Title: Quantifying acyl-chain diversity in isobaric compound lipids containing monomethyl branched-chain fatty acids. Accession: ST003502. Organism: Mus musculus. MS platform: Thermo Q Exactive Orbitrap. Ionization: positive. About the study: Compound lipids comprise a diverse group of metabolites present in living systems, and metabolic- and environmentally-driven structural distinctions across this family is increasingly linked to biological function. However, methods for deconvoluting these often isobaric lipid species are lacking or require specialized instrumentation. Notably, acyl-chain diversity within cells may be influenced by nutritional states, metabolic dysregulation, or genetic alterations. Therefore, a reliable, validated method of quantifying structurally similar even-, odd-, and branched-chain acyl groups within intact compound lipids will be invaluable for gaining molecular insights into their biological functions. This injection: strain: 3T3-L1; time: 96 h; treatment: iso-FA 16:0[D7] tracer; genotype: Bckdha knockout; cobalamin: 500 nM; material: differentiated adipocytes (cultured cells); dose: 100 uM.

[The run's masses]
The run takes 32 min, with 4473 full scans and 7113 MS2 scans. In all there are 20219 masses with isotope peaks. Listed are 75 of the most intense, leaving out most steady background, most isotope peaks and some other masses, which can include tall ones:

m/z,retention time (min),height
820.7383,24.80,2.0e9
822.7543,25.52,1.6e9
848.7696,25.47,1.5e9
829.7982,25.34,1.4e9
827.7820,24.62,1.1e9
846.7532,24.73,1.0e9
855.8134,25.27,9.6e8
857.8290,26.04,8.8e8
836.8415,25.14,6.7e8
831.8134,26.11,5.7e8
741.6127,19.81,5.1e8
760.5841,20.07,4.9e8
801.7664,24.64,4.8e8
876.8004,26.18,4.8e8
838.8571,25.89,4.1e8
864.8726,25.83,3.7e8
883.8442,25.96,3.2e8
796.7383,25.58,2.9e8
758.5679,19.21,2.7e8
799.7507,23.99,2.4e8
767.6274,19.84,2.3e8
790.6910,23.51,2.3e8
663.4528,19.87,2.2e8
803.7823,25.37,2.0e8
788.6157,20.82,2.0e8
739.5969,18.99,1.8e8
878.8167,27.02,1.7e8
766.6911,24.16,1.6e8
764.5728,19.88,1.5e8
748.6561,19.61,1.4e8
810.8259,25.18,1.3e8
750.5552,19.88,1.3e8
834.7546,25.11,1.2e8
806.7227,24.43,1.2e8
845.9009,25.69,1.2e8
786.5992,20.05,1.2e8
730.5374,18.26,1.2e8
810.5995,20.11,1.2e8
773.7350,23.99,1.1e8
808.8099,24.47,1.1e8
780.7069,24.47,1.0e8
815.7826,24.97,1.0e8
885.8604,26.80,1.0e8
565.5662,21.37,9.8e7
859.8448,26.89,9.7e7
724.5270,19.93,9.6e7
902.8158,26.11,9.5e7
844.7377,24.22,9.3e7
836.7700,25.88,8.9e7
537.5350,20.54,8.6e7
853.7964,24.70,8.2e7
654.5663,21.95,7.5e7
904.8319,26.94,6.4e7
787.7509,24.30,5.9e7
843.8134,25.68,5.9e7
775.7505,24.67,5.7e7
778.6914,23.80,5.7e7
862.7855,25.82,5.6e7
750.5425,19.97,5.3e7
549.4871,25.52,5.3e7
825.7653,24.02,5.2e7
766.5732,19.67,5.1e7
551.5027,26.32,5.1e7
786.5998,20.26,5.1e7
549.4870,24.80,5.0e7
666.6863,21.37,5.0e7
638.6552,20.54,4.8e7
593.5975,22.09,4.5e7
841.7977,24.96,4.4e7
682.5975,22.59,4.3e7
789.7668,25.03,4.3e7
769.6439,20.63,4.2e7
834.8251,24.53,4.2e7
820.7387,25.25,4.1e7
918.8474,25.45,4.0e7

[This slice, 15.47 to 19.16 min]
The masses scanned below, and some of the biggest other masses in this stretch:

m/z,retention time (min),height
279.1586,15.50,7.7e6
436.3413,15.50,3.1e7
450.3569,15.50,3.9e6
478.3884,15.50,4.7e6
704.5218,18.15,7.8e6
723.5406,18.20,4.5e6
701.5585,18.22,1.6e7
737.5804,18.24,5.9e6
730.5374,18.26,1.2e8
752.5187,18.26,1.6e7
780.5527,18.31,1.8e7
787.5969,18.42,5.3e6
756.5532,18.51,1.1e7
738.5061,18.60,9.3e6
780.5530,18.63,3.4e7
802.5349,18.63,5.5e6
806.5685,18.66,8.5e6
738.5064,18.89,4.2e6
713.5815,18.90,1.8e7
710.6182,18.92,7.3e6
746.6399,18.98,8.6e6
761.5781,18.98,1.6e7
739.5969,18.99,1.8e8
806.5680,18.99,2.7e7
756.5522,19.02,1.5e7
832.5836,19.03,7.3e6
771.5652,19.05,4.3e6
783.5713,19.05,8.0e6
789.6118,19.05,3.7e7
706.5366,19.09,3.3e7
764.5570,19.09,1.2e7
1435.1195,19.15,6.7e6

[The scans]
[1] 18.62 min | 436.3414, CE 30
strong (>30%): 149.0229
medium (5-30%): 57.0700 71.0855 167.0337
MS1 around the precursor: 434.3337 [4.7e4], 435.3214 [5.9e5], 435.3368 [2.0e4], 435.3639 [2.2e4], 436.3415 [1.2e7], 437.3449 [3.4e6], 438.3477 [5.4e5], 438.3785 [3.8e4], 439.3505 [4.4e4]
Likely formula C26H42O4 ([M+NH4]+, ion C26H46NO4+). (p = 0.93).
Fragment ions: 167.0337 = C8H7O4+; 149.0229 = C8H5O3+; 71.0855 = C5H11+; 57.0700 = C4H9+
Candidates for C26H42O4 [M+NH4]+, with the chance of each: 0.11 Dinonyl phthalate, CCCCCCCCCOC(=O)c1ccccc1C(=O)OCCCCCCCCC; 0.05 Octyl decyl phthalate, CCCCCCCCCCOC(=O)c1ccccc1C(=O)OCCCCCCCC; 0.04 1-O-heptyl 2-O-undecyl benzene-1,2-dicarboxylate, CCCCCCCCCCCOC(=O)c1ccccc1C(=O)OCCCCCCC; 0.03 bis(2-ethylheptyl) benzene-1,2-dicarboxylate, CCCCCC(CC)COC(=O)c1ccccc1C(=O)OCC(CC)CCCCC; 0.77 not listed

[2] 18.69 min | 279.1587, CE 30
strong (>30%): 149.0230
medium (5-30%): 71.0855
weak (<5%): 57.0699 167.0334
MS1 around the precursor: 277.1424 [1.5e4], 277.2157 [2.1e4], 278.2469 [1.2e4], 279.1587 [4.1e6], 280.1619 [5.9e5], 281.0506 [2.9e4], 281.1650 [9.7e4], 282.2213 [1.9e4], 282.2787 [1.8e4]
[M+H]+ of C16H22O4; best candidate, uncertain: MEHP, CCCCC(CC)COC(=O)c1ccccc1C(=O)O. (p = 0.67). Class: Benzene and substituted derivatives.
Fragment ions: 167.0334 = C8H7O4+; 149.0230 = C8H5O3+; 71.0855 = C5H11+; 57.0699 = C4H9+
Candidates for C16H22O4 [M+H]+, with the chance of each: 0.67 MEHP, CCCCC(CC)COC(=O)c1ccccc1C(=O)O; 0.04 Octyl hydrogen phthalate, CCCCCCCCOC(=O)c1ccccc1C(=O)O; 0.29 not listed

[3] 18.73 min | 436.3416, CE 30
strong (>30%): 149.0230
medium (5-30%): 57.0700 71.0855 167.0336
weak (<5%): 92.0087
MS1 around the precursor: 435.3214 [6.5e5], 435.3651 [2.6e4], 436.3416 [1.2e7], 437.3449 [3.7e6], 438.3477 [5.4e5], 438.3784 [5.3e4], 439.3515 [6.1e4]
Likely formula C26H42O4 ([M+NH4]+, ion C26H46NO4+). (p = 0.93). Class: Benzene and substituted derivatives.
Fragment ions: 167.0336 = C8H7O4+; 149.0230 = C8H5O3+; 71.0855 = C5H11+; 57.0700 = C4H9+
Candidates for C26H42O4 [M+NH4]+, with the chance of each: 0.11 Dinonyl phthalate, CCCCCCCCCOC(=O)c1ccccc1C(=O)OCCCCCCCCC; 0.05 Octyl decyl phthalate, CCCCCCCCCCOC(=O)c1ccccc1C(=O)OCCCCCCCC; 0.04 1-O-heptyl 2-O-undecyl benzene-1,2-dicarboxylate, CCCCCCCCCCCOC(=O)c1ccccc1C(=O)OCCCCCCC; 0.03 bis(2-ethylheptyl) benzene-1,2-dicarboxylate, CCCCCC(CC)COC(=O)c1ccccc1C(=O)OCC(CC)CCCCC; 0.77 not listed

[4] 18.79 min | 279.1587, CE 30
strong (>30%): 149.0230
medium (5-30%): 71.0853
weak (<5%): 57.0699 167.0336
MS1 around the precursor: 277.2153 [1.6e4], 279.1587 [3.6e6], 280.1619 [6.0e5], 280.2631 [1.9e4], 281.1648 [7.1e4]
[M+H]+ of C16H22O4; best candidate, uncertain: MEHP, CCCCC(CC)COC(=O)c1ccccc1C(=O)O. (p = 0.66).
Fragment ions: 149.0230 = C8H5O3+; 71.0853 = C5H11+; 57.0699 = C4H9+
Candidates for C16H22O4 [M+H]+, with the chance of each: 0.66 MEHP, CCCCC(CC)COC(=O)c1ccccc1C(=O)O; 0.04 Octyl hydrogen phthalate, CCCCCCCCOC(=O)c1ccccc1C(=O)O; 0.30 not listed

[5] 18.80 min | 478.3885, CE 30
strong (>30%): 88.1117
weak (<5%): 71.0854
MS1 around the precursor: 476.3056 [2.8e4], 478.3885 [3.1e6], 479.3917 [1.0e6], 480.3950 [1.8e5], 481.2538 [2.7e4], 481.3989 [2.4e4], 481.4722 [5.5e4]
Ion formula probably C29H52NO4+. (p = 0.74).
Fragment ions: 88.1117 = C5H14N+

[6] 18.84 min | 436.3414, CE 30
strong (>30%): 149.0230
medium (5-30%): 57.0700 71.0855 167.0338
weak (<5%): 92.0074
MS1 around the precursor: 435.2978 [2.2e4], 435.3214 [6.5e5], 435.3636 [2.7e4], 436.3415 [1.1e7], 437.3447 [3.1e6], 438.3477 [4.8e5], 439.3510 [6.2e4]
Likely formula C26H42O4 ([M+NH4]+, ion C26H46NO4+). (p = 0.93).
Fragment ions: 167.0338 = C8H7O4+; 149.0230 = C8H5O3+; 71.0855 = C5H11+; 57.0700 = C4H9+
Candidates for C26H42O4 [M+NH4]+, with the chance of each: 0.11 Dinonyl phthalate, CCCCCCCCCOC(=O)c1ccccc1C(=O)OCCCCCCCCC; 0.05 Octyl decyl phthalate, CCCCCCCCCCOC(=O)c1ccccc1C(=O)OCCCCCCCC; 0.04 1-O-heptyl 2-O-undecyl benzene-1,2-dicarboxylate, CCCCCCCCCCCOC(=O)c1ccccc1C(=O)OCCCCCCC; 0.03 bis(2-ethylheptyl) benzene-1,2-dicarboxylate, CCCCCC(CC)COC(=O)c1ccccc1C(=O)OCC(CC)CCCCC; 0.77 not listed

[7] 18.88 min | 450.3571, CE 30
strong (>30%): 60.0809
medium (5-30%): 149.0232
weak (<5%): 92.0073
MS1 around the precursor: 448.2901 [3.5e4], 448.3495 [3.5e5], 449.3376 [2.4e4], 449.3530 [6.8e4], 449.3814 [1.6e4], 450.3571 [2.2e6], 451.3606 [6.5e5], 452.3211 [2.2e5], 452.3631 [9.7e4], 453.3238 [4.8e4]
The ion is C27H48NO4+. (p = 0.97).
Fragment ions: 149.0232 = C8H5O3+; 60.0809 = C3H10N+

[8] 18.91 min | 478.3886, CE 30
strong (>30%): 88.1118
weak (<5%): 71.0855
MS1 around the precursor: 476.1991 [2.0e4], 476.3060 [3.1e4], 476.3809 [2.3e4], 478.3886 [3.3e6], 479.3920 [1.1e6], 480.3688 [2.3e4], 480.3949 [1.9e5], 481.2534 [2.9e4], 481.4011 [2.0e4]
Ion formula probably C29H52NO4+. (p = 0.74).
Fragment ions: 88.1118 = C5H14N+

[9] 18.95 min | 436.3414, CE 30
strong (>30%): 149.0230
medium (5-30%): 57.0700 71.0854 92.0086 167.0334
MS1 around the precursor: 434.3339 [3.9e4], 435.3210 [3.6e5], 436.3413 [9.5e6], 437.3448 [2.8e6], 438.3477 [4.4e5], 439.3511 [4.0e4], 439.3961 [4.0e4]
Likely formula C26H42O4 ([M+NH4]+, ion C26H46NO4+). (p = 0.93).
Fragment ions: 167.0334 = C8H7O4+; 149.0230 = C8H5O3+; 71.0854 = C5H11+; 57.0700 = C4H9+
Candidates for C26H42O4 [M+NH4]+, with the chance of each: 0.11 Dinonyl phthalate, CCCCCCCCCOC(=O)c1ccccc1C(=O)OCCCCCCCCC; 0.05 Octyl decyl phthalate, CCCCCCCCCCOC(=O)c1ccccc1C(=O)OCCCCCCCC; 0.04 1-O-heptyl 2-O-undecyl benzene-1,2-dicarboxylate, CCCCCCCCCCCOC(=O)c1ccccc1C(=O)OCCCCCCC; 0.03 bis(2-ethylheptyl) benzene-1,2-dicarboxylate, CCCCCC(CC)COC(=O)c1ccccc1C(=O)OCC(CC)CCCCC; 0.77 not listed

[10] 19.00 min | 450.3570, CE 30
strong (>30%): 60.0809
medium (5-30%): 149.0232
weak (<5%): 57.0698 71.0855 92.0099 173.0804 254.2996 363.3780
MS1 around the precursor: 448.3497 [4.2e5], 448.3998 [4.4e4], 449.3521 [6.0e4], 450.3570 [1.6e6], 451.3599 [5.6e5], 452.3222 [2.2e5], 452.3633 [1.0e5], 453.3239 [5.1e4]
The ion is C27H48NO4+. This scan alone may not settle the call. (p = 0.95).
Fragment ions: 149.0232 = C8H5O3+; 60.0809 = C3H10N+

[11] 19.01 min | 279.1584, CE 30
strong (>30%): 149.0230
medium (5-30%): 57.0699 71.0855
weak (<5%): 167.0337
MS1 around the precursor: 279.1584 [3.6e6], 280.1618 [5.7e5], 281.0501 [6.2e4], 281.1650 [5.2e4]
[M+H]+ of C16H22O4; best candidate, uncertain: MEHP, CCCCC(CC)COC(=O)c1ccccc1C(=O)O. (p = 0.66). Class: Benzene and substituted derivatives.
Fragment ions: 149.0230 = C8H5O3+; 71.0855 = C5H11+; 57.0699 = C4H9+
Candidates for C16H22O4 [M+H]+, with the chance of each: 0.66 MEHP, CCCCC(CC)COC(=O)c1ccccc1C(=O)O; 0.04 Octyl hydrogen phthalate, CCCCCCCCOC(=O)c1ccccc1C(=O)O; 0.30 not listed

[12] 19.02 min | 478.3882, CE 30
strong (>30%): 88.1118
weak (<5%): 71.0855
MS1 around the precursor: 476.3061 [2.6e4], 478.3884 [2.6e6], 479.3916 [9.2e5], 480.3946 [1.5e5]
Ion formula probably C29H52NO4+. (p = 0.74).
Fragment ions: 88.1118 = C5H14N+

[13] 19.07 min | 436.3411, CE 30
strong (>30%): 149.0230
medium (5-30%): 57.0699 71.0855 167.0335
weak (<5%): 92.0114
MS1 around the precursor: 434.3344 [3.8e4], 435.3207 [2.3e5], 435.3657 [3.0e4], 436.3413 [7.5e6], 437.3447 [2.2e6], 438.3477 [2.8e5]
Likely formula C26H42O4 ([M+NH4]+, ion C26H46NO4+). (p = 0.93). Class: Benzene and substituted derivatives.
Fragment ions: 167.0335 = C8H7O4+; 149.0230 = C8H5O3+; 71.0855 = C5H11+; 57.0699 = C4H9+
Candidates for C26H42O4 [M+NH4]+, with the chance of each: 0.11 Dinonyl phthalate, CCCCCCCCCOC(=O)c1ccccc1C(=O)OCCCCCCCCC; 0.05 Octyl decyl phthalate, CCCCCCCCCCOC(=O)c1ccccc1C(=O)OCCCCCCCC; 0.04 1-O-heptyl 2-O-undecyl benzene-1,2-dicarboxylate, CCCCCCCCCCCOC(=O)c1ccccc1C(=O)OCCCCCCC; 0.03 bis(2-ethylheptyl) benzene-1,2-dicarboxylate, CCCCCC(CC)COC(=O)c1ccccc1C(=O)OCC(CC)CCCCC; 0.77 not listed

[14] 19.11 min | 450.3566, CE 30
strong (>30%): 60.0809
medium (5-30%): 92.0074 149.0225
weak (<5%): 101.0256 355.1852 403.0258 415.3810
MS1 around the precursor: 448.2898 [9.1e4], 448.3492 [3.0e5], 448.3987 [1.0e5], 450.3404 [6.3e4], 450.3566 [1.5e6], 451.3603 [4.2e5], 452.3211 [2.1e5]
Ion formula probably C27H48NO4+. This scan alone may not settle the call. (p = 0.86).
Fragment ions: 149.0225 = C8H5O3+; 60.0809 = C3H10N+

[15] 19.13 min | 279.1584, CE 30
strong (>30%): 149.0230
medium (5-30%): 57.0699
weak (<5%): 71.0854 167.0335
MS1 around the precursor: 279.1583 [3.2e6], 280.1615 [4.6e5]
[M+H]+ of C16H22O4; best candidate, uncertain: MEHP, CCCCC(CC)COC(=O)c1ccccc1C(=O)O. (p = 0.66).
Fragment ions: 149.0230 = C8H5O3+; 71.0854 = C5H11+; 57.0699 = C4H9+
Candidates for C16H22O4 [M+H]+, with the chance of each: 0.66 MEHP, CCCCC(CC)COC(=O)c1ccccc1C(=O)O; 0.04 Octyl hydrogen phthalate, CCCCCCCCOC(=O)c1ccccc1C(=O)O; 0.30 not listed

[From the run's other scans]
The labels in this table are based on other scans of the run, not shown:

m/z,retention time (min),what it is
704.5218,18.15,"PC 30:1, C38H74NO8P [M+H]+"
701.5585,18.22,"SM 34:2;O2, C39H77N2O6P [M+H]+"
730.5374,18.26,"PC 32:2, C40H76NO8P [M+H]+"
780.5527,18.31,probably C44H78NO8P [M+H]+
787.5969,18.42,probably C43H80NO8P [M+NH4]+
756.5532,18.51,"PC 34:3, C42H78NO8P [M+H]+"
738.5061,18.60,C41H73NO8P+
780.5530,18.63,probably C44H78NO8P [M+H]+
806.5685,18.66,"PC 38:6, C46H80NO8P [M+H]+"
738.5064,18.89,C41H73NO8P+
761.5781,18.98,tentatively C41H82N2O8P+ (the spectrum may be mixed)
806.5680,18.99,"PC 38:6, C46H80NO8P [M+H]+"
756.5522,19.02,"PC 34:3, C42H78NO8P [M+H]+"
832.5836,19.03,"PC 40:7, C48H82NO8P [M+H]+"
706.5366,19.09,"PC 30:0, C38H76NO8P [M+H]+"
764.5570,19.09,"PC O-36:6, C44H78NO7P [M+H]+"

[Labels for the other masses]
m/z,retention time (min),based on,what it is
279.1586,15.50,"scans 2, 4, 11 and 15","tentatively MEHP, C16H22O4 [M+H]+, usually a lab contaminant"
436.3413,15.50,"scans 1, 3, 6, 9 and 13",probably C26H42O4 [M+NH4]+
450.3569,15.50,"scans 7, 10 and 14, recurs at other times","C27H48NO4+ (perhaps background, or a peak's tail)"
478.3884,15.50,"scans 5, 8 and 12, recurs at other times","tentatively C29H52NO4+ (perhaps background, or a peak's tail)"
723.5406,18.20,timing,probably [M+Na]+ of the molecule that gives 701.5585 (SM 34:2;O2)
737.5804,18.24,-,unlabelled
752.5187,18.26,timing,probably [M+Na]+ of the molecule that gives 730.5374 (PC 32:2)
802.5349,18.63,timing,probably [M+Na]+ of the molecule that gives 780.5530 (C44H78NO8P)
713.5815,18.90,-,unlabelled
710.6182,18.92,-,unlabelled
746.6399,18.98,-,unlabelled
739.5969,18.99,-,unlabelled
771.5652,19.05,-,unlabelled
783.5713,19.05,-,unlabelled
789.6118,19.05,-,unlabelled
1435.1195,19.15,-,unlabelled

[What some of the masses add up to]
- At 18.22 min, 2 masses probably come from one molecule, SM 34:2;O2 (C39H77N2O6P): 701.5585 [M+H]+ and 723.5406 [M+Na]+.
- At 18.26 min, 2 masses probably come from one molecule, PC 32:2 (C40H76NO8P): 730.5374 [M+H]+ and 752.5187 [M+Na]+.
- At 18.63 min, 2 masses probably come from one molecule, C44H78NO8P: 780.5530 [M+H]+ and 802.5349 [M+Na]+.